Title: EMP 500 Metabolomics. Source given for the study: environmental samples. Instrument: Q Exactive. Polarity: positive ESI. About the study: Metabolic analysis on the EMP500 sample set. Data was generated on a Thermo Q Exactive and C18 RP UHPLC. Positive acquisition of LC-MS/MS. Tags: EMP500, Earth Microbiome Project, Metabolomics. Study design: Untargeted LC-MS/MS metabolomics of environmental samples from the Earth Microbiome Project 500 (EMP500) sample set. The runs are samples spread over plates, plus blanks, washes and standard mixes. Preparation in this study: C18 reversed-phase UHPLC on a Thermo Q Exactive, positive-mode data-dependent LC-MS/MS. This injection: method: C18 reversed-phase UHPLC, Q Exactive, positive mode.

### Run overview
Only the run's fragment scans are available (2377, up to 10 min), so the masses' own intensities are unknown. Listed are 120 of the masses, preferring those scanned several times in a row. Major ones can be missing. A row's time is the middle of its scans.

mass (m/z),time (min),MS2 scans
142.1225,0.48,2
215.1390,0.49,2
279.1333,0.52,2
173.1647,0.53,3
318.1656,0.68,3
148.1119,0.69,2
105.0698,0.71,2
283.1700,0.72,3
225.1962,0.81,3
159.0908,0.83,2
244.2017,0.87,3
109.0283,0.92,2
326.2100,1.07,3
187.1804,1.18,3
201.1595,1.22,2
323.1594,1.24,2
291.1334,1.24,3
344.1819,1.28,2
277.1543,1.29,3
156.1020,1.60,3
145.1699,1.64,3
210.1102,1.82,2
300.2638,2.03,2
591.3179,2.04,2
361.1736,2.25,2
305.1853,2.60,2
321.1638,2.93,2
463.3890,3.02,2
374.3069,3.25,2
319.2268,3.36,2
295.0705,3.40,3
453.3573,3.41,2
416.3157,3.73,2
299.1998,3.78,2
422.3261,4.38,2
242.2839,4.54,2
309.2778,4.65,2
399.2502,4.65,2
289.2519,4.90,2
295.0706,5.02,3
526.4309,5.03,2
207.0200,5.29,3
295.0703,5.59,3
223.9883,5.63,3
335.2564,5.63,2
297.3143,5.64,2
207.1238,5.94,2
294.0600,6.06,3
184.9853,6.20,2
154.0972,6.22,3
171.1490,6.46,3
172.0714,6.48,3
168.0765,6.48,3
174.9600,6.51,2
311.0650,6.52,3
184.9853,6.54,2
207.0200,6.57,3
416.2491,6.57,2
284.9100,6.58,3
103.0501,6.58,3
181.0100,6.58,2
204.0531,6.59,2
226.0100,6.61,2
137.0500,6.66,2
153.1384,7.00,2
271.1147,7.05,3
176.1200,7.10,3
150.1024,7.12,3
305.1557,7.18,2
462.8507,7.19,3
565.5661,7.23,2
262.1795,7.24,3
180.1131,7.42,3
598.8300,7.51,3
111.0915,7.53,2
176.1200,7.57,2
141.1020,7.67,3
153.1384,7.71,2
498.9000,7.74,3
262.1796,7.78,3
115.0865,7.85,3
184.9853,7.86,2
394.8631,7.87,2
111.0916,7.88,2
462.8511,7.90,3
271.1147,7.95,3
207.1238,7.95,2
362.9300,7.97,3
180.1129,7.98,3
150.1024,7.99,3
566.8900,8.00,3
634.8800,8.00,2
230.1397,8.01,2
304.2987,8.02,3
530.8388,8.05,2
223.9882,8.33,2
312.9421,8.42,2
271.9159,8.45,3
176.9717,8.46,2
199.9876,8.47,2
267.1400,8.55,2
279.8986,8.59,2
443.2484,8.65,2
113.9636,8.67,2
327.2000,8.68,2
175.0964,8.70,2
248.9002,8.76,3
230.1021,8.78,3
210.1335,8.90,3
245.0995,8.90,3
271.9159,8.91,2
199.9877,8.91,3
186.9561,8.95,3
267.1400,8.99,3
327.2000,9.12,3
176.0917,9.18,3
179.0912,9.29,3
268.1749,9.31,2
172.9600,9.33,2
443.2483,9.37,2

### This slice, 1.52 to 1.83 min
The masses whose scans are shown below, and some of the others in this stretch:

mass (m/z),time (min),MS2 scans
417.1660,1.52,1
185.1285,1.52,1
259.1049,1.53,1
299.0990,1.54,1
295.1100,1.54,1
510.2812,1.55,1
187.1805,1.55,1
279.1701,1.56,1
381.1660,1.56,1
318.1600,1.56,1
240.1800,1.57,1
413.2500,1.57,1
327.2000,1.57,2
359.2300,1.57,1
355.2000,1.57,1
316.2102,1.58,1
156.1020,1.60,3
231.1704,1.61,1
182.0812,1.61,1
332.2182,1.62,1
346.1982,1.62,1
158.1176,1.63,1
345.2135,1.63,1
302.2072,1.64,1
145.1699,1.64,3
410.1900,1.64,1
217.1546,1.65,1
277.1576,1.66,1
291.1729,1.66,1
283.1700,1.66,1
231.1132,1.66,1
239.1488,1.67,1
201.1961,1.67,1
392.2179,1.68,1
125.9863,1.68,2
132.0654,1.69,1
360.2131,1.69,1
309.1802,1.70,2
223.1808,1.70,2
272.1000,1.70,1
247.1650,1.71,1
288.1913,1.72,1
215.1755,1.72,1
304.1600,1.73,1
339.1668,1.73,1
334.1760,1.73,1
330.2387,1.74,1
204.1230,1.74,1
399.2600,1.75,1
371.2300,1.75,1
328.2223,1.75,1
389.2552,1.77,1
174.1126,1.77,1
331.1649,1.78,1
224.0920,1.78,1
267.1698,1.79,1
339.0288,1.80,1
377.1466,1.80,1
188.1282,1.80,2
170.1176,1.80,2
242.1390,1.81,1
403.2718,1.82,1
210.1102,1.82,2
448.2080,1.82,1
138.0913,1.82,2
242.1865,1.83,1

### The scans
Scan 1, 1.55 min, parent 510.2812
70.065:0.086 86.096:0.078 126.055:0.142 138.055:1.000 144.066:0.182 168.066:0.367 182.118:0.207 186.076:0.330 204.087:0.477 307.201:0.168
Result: Best ion formula, uncertain: C25H40N3O8+.
Assigned peaks:
- 70.065 C4H8N+
- 86.096 C5H12N+
- 126.055 C6H8NO2+
- 138.055 C7H8NO2+
- 144.066 C6H10NO3+
- 168.066 C8H10NO3+
- 182.118 C10H16NO2+
- 186.076 C8H12NO4+
- 204.087 C8H14NO5+
- 307.201 C17H27N2O3+

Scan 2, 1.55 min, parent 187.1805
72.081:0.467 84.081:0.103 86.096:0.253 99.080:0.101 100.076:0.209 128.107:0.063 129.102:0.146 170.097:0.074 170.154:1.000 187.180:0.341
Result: C10H22N2O, [M+H]+: putrescine-C6:0 or an isomer (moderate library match). C(CCCN)NC(=O)CCCCC.
Assigned peaks:
- 72.081 C4H10N+ (loss of C6H13NO)
- 99.080 C6H11O+ (loss of C4H12N2)
- 128.107 C7H14NO+ (loss of C3H9N)
- 170.154 C10H20NO+ (loss of NH3)
- 187.180 C10H23N2O+ (precursor)

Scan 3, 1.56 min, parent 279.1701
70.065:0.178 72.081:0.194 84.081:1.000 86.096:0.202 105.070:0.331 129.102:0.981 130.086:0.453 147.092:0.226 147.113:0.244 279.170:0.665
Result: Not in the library, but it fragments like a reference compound (NCCCCC(NC(=O)Cc1ccccc1)C(=O)O) offset by +14.0157 = +CH2. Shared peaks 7, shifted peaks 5. Ion C15H23N2O3+, neutral C15H22N2O3. Likely change: one more CH2 (methylated form or homolog). The scaffold is a hypothesis.
Assigned peaks:
- 70.065 C4H8N+
- 84.081 C5H10N+ (loss of C10H13NO3)
- 105.070 C8H9+ (loss of C7H14N2O3)
- 129.102 C6H13N2O+ (loss of C9H10O2)
- 130.086 C6H12NO2+ (loss of C9H11NO)
- 147.113 C6H15N2O2+ (loss of C9H8O)
- 279.170 C15H23N2O3+ (precursor)

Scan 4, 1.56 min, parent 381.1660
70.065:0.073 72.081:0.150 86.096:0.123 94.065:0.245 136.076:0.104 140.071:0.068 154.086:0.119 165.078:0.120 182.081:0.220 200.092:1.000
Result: Ranked ion formulas (unconfirmed): C18H25N2O7+ 0.20. By mass alone: 154.086 C8H12NO2+, 140.071 C7H10NO2+, 136.076 C8H10NO+, 94.065 C6H8N+, 86.096 C5H12N+, 72.081 C4H10N+, 70.065 C4H8N+.

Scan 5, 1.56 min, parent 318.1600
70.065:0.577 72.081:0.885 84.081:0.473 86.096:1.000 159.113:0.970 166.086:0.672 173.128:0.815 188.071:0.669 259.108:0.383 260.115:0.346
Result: By mass alone: 86.096 C5H12N+, 84.081 C5H10N+, 72.081 C4H10N+, 70.065 C4H8N+. Possible markers: 86.096 (leucine or isoleucine immonium), 84.081 (lysine or pipecolate immonium), 70.065 (proline immonium).

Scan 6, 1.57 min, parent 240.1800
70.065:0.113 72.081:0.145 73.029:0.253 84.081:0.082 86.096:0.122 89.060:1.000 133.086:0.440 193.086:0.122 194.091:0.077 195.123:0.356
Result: [M+NH4]+ of C10H22O5; best candidate, uncertain: 3,6,9,12-Tetraoxatetradecan-1-ol, CCOCCOCCOCCOCCO. Class: Organooxygen compounds.
Assigned peaks:
- 73.029 C3H5O2+
- 89.060 C4H9O2+
- 195.123 C8H19O5+ (loss of C2H7N)
Structure candidates for C10H22O5 [M+NH4]+, most likely first:
- 0.51 3,6,9,12-Tetraoxatetradecan-1-ol, CCOCCOCCOCCOCCO
- 0.49 something else

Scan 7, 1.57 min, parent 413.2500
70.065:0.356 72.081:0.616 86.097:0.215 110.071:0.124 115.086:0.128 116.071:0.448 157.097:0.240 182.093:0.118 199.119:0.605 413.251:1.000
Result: Ion C18H33N6O5+, likely [M+H]+ of C18H32N6O5; structure open. Class: Carboxylic acids and derivatives.
Assigned peaks:
- 70.065 C4H8N+
- 72.081 C4H10N+
- 86.097 C5H12N+
- 110.071 C5H8N3+
- 115.086 C5H11N2O+
- 116.071 C5H10NO2+
- 157.097 C7H13N2O2+
- 182.093 C8H12N3O2+
- 199.119 C8H15N4O2+
- 413.251 C18H33N6O5+ (precursor)

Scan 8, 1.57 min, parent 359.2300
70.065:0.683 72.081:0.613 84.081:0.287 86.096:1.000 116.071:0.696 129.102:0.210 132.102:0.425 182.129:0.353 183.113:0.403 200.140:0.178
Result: [M+H]+ of C16H30N4O5; a weak lead is Gln-Val-Leu, CC(C)CC(NC(=O)C(NC(=O)C(N)CCC(N)=O)C(C)C)C(=O)O or something close to it.
Assigned peaks:
- 70.065 C4H8N+
- 72.081 C4H10N+
- 84.081 C5H10N+
- 86.096 C5H12N+
- 116.071 C5H10NO2+
- 129.102 C6H13N2O+
- 132.102 C6H14NO2+
- 182.129 C9H16N3O+ (loss of C7H15NO4)
- 183.113 C9H15N2O2+ (loss of C7H16N2O3)
- 200.140 C9H18N3O2+ (loss of C7H13NO3)
Structure candidates for C16H30N4O5 [M+H]+, most likely first:
- 0.33 Gln-Val-Leu, CC(C)CC(NC(=O)C(NC(=O)C(N)CCC(N)=O)C(C)C)C(=O)O
- 0.12 Gln-Val-Ile, CCC(C)C(NC(=O)C(NC(=O)C(N)CCC(N)=O)C(C)C)C(=O)O
- 0.55 something else

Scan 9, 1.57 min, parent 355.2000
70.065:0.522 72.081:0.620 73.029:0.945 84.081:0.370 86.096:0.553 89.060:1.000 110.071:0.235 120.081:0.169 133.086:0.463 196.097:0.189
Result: By mass alone: 133.086 C6H13O3+, 120.081 C8H10N+, 110.071 C5H8N3+, 89.060 C4H9O2+, 86.096 C5H12N+, 84.081 C5H10N+, 73.029 C3H5O2+, 72.081 C4H10N+, 70.065 C4H8N+. Possible markers: 133.086 (polyethylene glycol unit), 120.081 (phenylalanine immonium), 110.071 (histidine immonium).

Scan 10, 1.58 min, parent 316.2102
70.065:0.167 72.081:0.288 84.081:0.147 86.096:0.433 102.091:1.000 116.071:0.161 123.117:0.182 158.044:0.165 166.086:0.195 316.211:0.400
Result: Ion C16H30NO5+, likely [M+H]+ of C16H29NO5; structure open. A better scan would help confirm this.
Assigned peaks:
- 70.065 C4H8N+
- 72.081 C4H10N+
- 84.081 C5H10N+
- 86.096 C5H12N+
- 102.091 C5H12NO+
- 116.071 C5H10NO2+
- 123.117 C9H15+ (loss of C7H15NO5)
- 166.086 C9H12NO2+
- 316.211 C16H30NO5+ (precursor)
Structure candidates for C16H29NO5 [M+H]+, most likely first:
- 0.23 COC(=O)CCC(=O)OCCN1C(C)(C)CC(O)CC1(C)C
- 0.05 C=C(CC(=O)OC)OOCCN1C(C)(C)CC(O)CC1(C)C
- 0.03 COC(=O)CCC(=O)OCCN1C(C)(C)CCC(O)C1(C)C
- 0.69 something else

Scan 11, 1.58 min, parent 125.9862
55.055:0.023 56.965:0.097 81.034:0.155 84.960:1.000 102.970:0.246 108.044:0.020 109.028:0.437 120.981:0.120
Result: Likely calcium adduct ion: CaC3H4NO2+.

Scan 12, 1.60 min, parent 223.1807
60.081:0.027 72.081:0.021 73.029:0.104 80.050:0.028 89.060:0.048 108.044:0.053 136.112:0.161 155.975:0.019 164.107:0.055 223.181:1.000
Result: Losses from the precursor: C3H9N to 164.107. By mass alone: 164.107 C10H14NO+, 136.112 C9H14N+, 80.050 C5H6N+, 72.081 C4H10N+, 60.081 C3H10N+.

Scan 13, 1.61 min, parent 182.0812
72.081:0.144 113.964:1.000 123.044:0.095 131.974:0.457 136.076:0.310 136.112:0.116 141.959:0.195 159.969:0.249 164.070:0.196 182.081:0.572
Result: Ion formula C9H12NO3+; adduct and structure open. Much of the strong signal is not assigned to this ion.

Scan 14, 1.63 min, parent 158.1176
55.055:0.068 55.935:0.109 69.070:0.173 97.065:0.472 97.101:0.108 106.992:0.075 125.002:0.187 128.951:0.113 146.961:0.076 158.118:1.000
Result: Ion C8H16NO2+, likely [M+H]+ of C8H15NO2; structure open.
Assigned peaks:
- 55.055 C4H7+ (loss of C4H9NO2)
- 69.070 C5H9+ (loss of C3H7NO2)
- 97.065 C6H9O+ (loss of C2H7NO)
- 97.101 C7H13+ (loss of CH3NO2)
- 158.118 C8H16NO2+ (precursor)

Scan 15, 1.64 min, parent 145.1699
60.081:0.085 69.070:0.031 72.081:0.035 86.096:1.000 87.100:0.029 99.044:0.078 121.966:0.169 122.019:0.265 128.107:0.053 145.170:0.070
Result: Ion formula C8H21N2+; adduct and structure open. Class: Organonitrogen compounds. A better scan would help confirm this.
Assigned peaks:
- 60.081 C3H10N+ (loss of C5H11N)
- 86.096 C5H12N+ (loss of C3H9N)
- 145.170 C8H21N2+ (precursor)
Structure candidates for C8H21N2 [M]+, most likely first:
- 0.37 C[N+](C)(C)CCCCCN
- 0.63 something else

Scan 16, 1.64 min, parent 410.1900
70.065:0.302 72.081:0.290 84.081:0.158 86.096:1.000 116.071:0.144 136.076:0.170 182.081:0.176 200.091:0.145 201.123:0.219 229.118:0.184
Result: [M+H]+ of C19H27N3O7; a weak lead is Ile-Asp-Tyr, CCC(C)C(N)C(=O)NC(CC(=O)O)C(=O)NC(Cc1ccc(O)cc1)C(=O)O or something close to it.
Assigned peaks:
- 70.065 C4H8N+
- 72.081 C4H10N+
- 84.081 C5H10N+
- 86.096 C5H12N+
- 116.071 C5H10NO2+
- 136.076 C8H10NO+
- 182.081 C9H12NO3+
- 200.091 C9H14NO4+
- 201.123 C9H17N2O3+
- 229.118 C10H17N2O4+ (loss of C9H11NO3)
Structure candidates for C19H27N3O7 [M+H]+, most likely first:
- 0.37 Ile-Asp-Tyr, CCC(C)C(N)C(=O)NC(CC(=O)O)C(=O)NC(Cc1ccc(O)cc1)C(=O)O
- 0.08 Leu-Asp-Tyr, CC(C)CC(N)C(=O)NC(CC(=O)O)C(=O)NC(Cc1ccc(O)cc1)C(=O)O
- 0.55 something else

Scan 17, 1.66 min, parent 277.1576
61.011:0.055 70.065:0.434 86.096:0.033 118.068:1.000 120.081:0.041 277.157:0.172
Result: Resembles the [M+H]+ spectrum of Met-Leu (CSCCC(N)C(=O)NC(CC(C)C)C(=O)O, m/z 263.1424); the precursor differs by +CH2. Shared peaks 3, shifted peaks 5. Formula C12H24N2O3S, [M+H]+. Most simply one more CH2 (methylated form or homolog), position undetermined.
Assigned peaks:
- 61.011 C2H5S+
- 70.065 C4H8N+
- 86.096 C5H12N+ (loss of C7H13NO3S)
- 118.068 C5H12NS+ (loss of C7H13NO3)
- 120.081 C8H10N+
- 277.157 C12H25N2O3S+ (precursor)

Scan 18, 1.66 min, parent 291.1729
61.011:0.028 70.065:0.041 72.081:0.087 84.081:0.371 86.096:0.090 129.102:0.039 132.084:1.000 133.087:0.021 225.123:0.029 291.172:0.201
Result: Level 3: related to the [M+H]+ ion of Met-Leu, CSCCC(N)C(=O)NC(CC(C)C)C(=O)O, with +C2H4 (+28.0313 Da). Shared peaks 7, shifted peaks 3. That gives C13H26N2O3S ([M+H]+). The link is tentative.
Assigned peaks:
- 61.011 C2H5S+
- 70.065 C4H8N+
- 84.081 C5H10N+
- 86.096 C5H12N+
- 132.084 C6H14NS+ (loss of C7H13NO3)
- 291.172 C13H27N2O3S+ (precursor)

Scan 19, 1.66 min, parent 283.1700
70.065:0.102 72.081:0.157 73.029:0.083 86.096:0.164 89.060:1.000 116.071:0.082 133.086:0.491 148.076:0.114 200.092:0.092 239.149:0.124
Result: By mass alone: 133.086 C6H13O3+, 89.060 C4H9O2+, 86.096 C5H12N+, 73.029 C3H5O2+, 72.081 C4H10N+, 70.065 C4H8N+. Possible markers: 133.086 (polyethylene glycol unit), 89.060 (polyethylene glycol unit), 86.096 (leucine or isoleucine immonium).

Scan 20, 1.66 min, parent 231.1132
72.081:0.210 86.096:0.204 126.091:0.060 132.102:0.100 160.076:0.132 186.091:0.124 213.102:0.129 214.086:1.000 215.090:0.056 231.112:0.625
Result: Best ion formula, uncertain: C13H15N2O2+.
Assigned peaks:
- 72.081 C4H10N+ (loss of C9H5NO2)
- 126.091 C7H12NO+ (loss of C6H3NO)
- 160.076 C10H10NO+ (loss of C3H5NO)
- 186.091 C12H12NO+ (loss of CH3NO)
- 213.102 C13H13N2O+ (loss of H2O)
- 214.086 C13H12NO2+ (loss of NH3)
- 231.112 C13H15N2O2+ (precursor)

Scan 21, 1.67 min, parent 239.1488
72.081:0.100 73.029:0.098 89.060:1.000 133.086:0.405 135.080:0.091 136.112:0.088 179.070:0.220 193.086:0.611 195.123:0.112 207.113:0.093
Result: [M+H]+ of C10H22O6; a weak lead is pentaethylene glycol, OCCOCCOCCOCCOCCO or something close to it.
Assigned peaks:
- 73.029 C3H5O2+
- 89.060 C4H9O2+ (loss of C6H14O4)
- 133.086 C6H13O3+ (loss of C4H10O3)
- 135.080 C9H11O+
- 195.123 C8H19O5+ (loss of C2H4O)
Structure candidates for C10H22O6 [M+H]+, most likely first:
- 0.45 pentaethylene glycol, OCCOCCOCCOCCOCCO
- 0.04 4-[2-[2-(2-hydroxyethoxy)ethoxy]ethoxy]butane-1,3-diol, OCCOCCOCCOCC(O)CCO
- 0.03 2-[2-[1-[2-(2-hydroxyethoxy)ethoxy]ethoxy]ethoxy]ethanol, CC(OCCOCCO)OCCOCCO
- 0.48 something else

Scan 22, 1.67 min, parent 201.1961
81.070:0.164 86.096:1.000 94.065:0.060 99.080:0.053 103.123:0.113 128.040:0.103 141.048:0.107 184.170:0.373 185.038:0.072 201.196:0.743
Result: [M+H]+ of C11H24N2O; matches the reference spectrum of C(CCN)CCNC(=O)CCCCC.
Assigned peaks:
- 81.070 C6H9+
- 86.096 C5H12N+ (*CCCCCN)
- 99.080 C6H11O+ (*C(=O)CCCCC)
- 103.123 C5H15N2+ (*NCCCCCN)
- 184.170 C11H22NO+ (loss of NH3)
- 201.196 C11H25N2O+ (precursor)

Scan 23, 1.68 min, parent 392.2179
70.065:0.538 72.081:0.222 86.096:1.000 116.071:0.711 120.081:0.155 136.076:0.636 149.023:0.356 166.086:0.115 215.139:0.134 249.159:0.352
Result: [M+H]+ of C20H29N3O5; a weak lead is Ile-Tyr-Pro, CCC(C)C(N)C(=O)NC(Cc1ccc(O)cc1)C(=O)N1CCCC1C(=O)O or something close to it. Class: Carboxylic acids and derivatives.
Assigned peaks:
- 70.065 C4H8N+
- 72.081 C4H10N+
- 86.096 C5H12N+
- 116.071 C5H10NO2+
- 120.081 C8H10N+
- 136.076 C8H10NO+
- 149.023 C8H5O3+
- 166.086 C9H12NO2+
- 215.139 C10H19N2O3+ (loss of C10H11NO2)
- 249.159 C14H21N2O2+ (loss of C6H9NO3)
Structure candidates for C20H29N3O5 [M+H]+, most likely first:
- 0.11 Ile-Tyr-Pro, CCC(C)C(N)C(=O)NC(Cc1ccc(O)cc1)C(=O)N1CCCC1C(=O)O
- 0.09 Leu-Tyr-Pro, CC(C)CC(N)C(=O)NC(Cc1ccc(O)cc1)C(=O)N1CCCC1C(=O)O
- 0.80 something else

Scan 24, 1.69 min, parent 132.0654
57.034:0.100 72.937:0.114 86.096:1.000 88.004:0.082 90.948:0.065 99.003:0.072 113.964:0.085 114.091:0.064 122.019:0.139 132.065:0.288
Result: Best ion formula, uncertain: C5H10NO3+. Possibly formed in the source. Much of the strong signal is not assigned to this ion.

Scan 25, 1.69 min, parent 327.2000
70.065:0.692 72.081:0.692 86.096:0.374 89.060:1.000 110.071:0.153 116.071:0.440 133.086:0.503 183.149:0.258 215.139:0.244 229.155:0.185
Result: By mass alone: 133.086 C6H13O3+, 116.071 C5H10NO2+, 110.071 C5H8N3+, 89.060 C4H9O2+, 86.096 C5H12N+, 72.081 C4H10N+, 70.065 C4H8N+. Possible markers: 133.086 (polyethylene glycol unit), 110.071 (histidine immonium), 89.060 (polyethylene glycol unit).

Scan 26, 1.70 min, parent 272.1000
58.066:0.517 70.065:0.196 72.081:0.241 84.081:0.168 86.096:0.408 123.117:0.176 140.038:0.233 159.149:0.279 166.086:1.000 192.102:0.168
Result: By mass alone: 86.096 C5H12N+, 84.081 C5H10N+, 72.081 C4H10N+, 70.065 C4H8N+, 58.066 C3H8N+. Possible markers: 86.096 (leucine or isoleucine immonium), 84.081 (lysine or pipecolate immonium), 70.065 (proline immonium).

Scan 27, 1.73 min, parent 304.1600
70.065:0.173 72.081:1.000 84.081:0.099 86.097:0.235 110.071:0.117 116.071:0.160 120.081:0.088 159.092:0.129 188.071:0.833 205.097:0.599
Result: By mass alone: 159.092 C10H11N2+, 110.071 C5H8N3+, 86.097 C5H12N+, 84.081 C5H10N+, 72.081 C4H10N+, 70.065 C4H8N+. Possible markers: 86.097 (leucine or isoleucine immonium), 70.065 (proline immonium).

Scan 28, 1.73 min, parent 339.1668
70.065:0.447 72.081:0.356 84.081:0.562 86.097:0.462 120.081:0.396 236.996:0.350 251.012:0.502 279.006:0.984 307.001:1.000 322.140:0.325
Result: Best ion formula, uncertain: C15H23N4O5+. A better scan would help confirm this.
Assigned peaks:
- 70.065 C4H8N+
- 72.081 C4H10N+
- 84.081 C5H10N+
- 86.097 C5H12N+
- 120.081 C8H10N+
- 322.140 C15H20N3O5+ (loss of NH3)

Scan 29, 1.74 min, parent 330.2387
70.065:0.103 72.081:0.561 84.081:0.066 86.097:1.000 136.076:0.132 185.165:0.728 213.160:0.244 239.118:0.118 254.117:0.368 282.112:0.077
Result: Ion C16H32N3O4+, likely [M+H]+ of C16H31N3O4; structure open.
Assigned peaks:
- 70.065 C4H8N+
- 72.081 C4H10N+
- 84.081 C5H10N+
- 86.097 C5H12N+
- 136.076 C8H10NO+
- 185.165 C10H21N2O+ (loss of C6H11NO3)
- 213.160 C11H21N2O2+ (loss of C5H11NO2)

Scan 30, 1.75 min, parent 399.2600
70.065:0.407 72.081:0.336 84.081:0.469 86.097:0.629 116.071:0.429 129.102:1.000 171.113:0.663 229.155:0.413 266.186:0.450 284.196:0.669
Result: Ion C19H35N4O5+, likely [M+H]+ of C19H34N4O5; structure open.
Assigned peaks:
- 70.065 C4H8N+
- 72.081 C4H10N+
- 84.081 C5H10N+
- 86.097 C5H12N+
- 116.071 C5H10NO2+
- 129.102 C6H13N2O+
- 171.113 C8H15N2O2+
- 229.155 C11H21N2O3+ (loss of C8H14N2O2)
- 266.186 C14H24N3O2+ (loss of C5H11NO3)
- 284.196 C14H26N3O3+ (loss of C5H9NO2)

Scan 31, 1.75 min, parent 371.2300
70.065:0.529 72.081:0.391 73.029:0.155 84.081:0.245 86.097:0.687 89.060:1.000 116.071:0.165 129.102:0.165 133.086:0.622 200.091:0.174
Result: By mass alone: 133.086 C6H13O3+, 129.102 C6H13N2O+, 116.071 C5H10NO2+, 89.060 C4H9O2+, 86.097 C5H12N+, 84.081 C5H10N+, 73.029 C3H5O2+, 72.081 C4H10N+, 70.065 C4H8N+. Possible markers: 133.086 (polyethylene glycol unit), 89.060 (polyethylene glycol unit), 86.097 (leucine or isoleucine immonium).

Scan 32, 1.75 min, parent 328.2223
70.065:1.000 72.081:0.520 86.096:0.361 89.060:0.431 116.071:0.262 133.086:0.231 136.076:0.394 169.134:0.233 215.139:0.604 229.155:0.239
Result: Ion C16H30N3O4+, likely [M+H]+ of C16H29N3O4; structure open.
Assigned peaks:
- 70.065 C4H8N+
- 72.081 C4H10N+
- 86.096 C5H12N+
- 116.071 C5H10NO2+
- 136.076 C8H10NO+ (loss of C8H20N2O3)
- 169.134 C9H17N2O+ (loss of C7H13NO3)
- 215.139 C10H19N2O3+ (loss of C6H11NO)
- 229.155 C11H21N2O3+ (loss of C5H9NO)
Structure candidates for C16H29N3O4 [M+H]+, most likely first:
- 0.18 Diprotin B, CC(C)CC(NC(=O)C1CCCN1C(=O)C(N)C(C)C)C(=O)O
- 0.12 CCC(C)C(NC(=O)C1CCCN1C(=O)C(N)C(C)C)C(=O)O
- 0.11 Ile-Pro-Val, CCC(C)C(N)C(=O)N1CCCC1C(=O)NC(C(=O)O)C(C)C
- 0.04 Leu-Pro-Val, CC(C)CC(N)C(=O)N1CCCC1C(=O)NC(C(=O)O)C(C)C
- 0.55 something else

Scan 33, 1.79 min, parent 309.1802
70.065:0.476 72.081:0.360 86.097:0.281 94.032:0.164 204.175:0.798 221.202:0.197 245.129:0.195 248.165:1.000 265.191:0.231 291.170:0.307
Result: Best ion formula, uncertain: C16H25N2O4+.
Assigned peaks:
- 70.065 C4H8N+
- 72.081 C4H10N+
- 86.097 C5H12N+
- 204.175 C14H22N+ (loss of C2H3NO4)
- 221.202 C14H25N2+ (loss of C2O4)
- 245.129 C14H17N2O2+
- 248.165 C15H22NO2+ (loss of CH3NO2)
- 265.191 C15H25N2O2+ (loss of CO2)
- 291.170 C16H23N2O3+ (loss of H2O)

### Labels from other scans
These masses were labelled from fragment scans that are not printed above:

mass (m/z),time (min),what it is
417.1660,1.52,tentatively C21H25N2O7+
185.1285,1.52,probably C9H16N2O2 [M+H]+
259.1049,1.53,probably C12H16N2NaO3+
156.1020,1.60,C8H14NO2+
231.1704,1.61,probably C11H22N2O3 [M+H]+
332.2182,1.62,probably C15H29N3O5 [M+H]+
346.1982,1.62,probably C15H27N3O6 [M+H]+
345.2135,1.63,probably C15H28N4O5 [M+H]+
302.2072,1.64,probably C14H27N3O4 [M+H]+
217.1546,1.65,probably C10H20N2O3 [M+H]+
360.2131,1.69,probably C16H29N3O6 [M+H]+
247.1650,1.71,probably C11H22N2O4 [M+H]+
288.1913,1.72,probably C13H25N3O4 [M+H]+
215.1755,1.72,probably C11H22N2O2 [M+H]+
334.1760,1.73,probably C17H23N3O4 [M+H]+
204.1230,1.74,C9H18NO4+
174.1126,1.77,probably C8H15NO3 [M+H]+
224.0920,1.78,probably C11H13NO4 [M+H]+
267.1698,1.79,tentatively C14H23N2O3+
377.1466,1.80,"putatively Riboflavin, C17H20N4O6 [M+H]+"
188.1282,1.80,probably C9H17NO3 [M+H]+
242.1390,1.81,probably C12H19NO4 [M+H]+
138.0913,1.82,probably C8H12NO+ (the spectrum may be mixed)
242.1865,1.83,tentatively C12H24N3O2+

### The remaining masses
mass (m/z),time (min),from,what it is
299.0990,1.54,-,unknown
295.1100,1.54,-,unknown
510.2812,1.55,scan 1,tentatively C25H40N3O8+
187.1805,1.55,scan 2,"tentatively putrescine-C6:0 or an isomer, C10H22N2O [M+H]+"
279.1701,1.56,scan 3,C15H23N2O3+
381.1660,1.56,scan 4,unknown
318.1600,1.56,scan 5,unknown
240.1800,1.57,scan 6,"tentatively 3,6,9,12-Tetraoxatetradecan-1-ol, C10H22O5 [M+NH4]+, usually a lab contaminant"
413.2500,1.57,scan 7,probably C18H32N6O5 [M+H]+
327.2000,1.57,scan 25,unknown
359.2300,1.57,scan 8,"tentatively Gln-Val-Leu or an isomer, C16H30N4O5 [M+H]+"
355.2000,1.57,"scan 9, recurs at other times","unknown (perhaps background, or a peak's tail)"
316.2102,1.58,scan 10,probably C16H29NO5 [M+H]+
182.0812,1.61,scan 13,probably C9H12NO3+ (the spectrum may be mixed)
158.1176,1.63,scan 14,probably C8H15NO2 [M+H]+
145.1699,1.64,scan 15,probably C8H21N2+
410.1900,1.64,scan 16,"tentatively Ile-Asp-Tyr or an isomer, C19H27N3O7 [M+H]+"
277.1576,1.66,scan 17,probably C12H24N2O3S [M+H]+
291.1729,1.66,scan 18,probably C13H26N2O3S [M+H]+
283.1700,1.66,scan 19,unknown
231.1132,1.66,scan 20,tentatively C13H15N2O2+
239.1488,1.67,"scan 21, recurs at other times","tentatively pentaethylene glycol or an isomer, C10H22O6 [M+H]+, usually a lab contaminant (perhaps background, or a peak's tail)"
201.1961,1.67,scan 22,"putatively CCCCCC(=O)NCCCCCN, C11H24N2O [M+H]+"
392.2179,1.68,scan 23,"tentatively Ile-Tyr-Pro or an isomer, C20H29N3O5 [M+H]+"
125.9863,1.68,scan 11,probably a calcium adduct ion
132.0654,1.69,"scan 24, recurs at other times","tentatively C5H10NO3+ (the spectrum may be mixed) (perhaps background, or a peak's tail)"
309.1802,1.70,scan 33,tentatively C16H25N2O4+
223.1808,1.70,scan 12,unknown
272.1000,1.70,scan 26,unknown
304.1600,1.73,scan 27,unknown
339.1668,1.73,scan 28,tentatively C15H23N4O5+
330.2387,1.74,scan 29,probably C16H31N3O4 [M+H]+
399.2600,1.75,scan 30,probably C19H34N4O5 [M+H]+
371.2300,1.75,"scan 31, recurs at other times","unknown (perhaps background, or a peak's tail)"
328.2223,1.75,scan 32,probably C16H29N3O4 [M+H]+
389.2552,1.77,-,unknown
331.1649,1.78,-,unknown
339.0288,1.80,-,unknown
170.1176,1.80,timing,probably [M+H-H2O]+ of the molecule that gives 188.1282 (C9H17NO3)
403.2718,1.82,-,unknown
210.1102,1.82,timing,probably [M+Na]+ of the molecule that gives 188.1282 (C9H17NO3)
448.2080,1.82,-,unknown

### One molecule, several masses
- At 1.80 min, 3 masses probably come from one molecule, C9H17NO3: 188.1282 [M+H]+, 210.1102 [M+Na]+ and 170.1176 [M+H-H2O]+.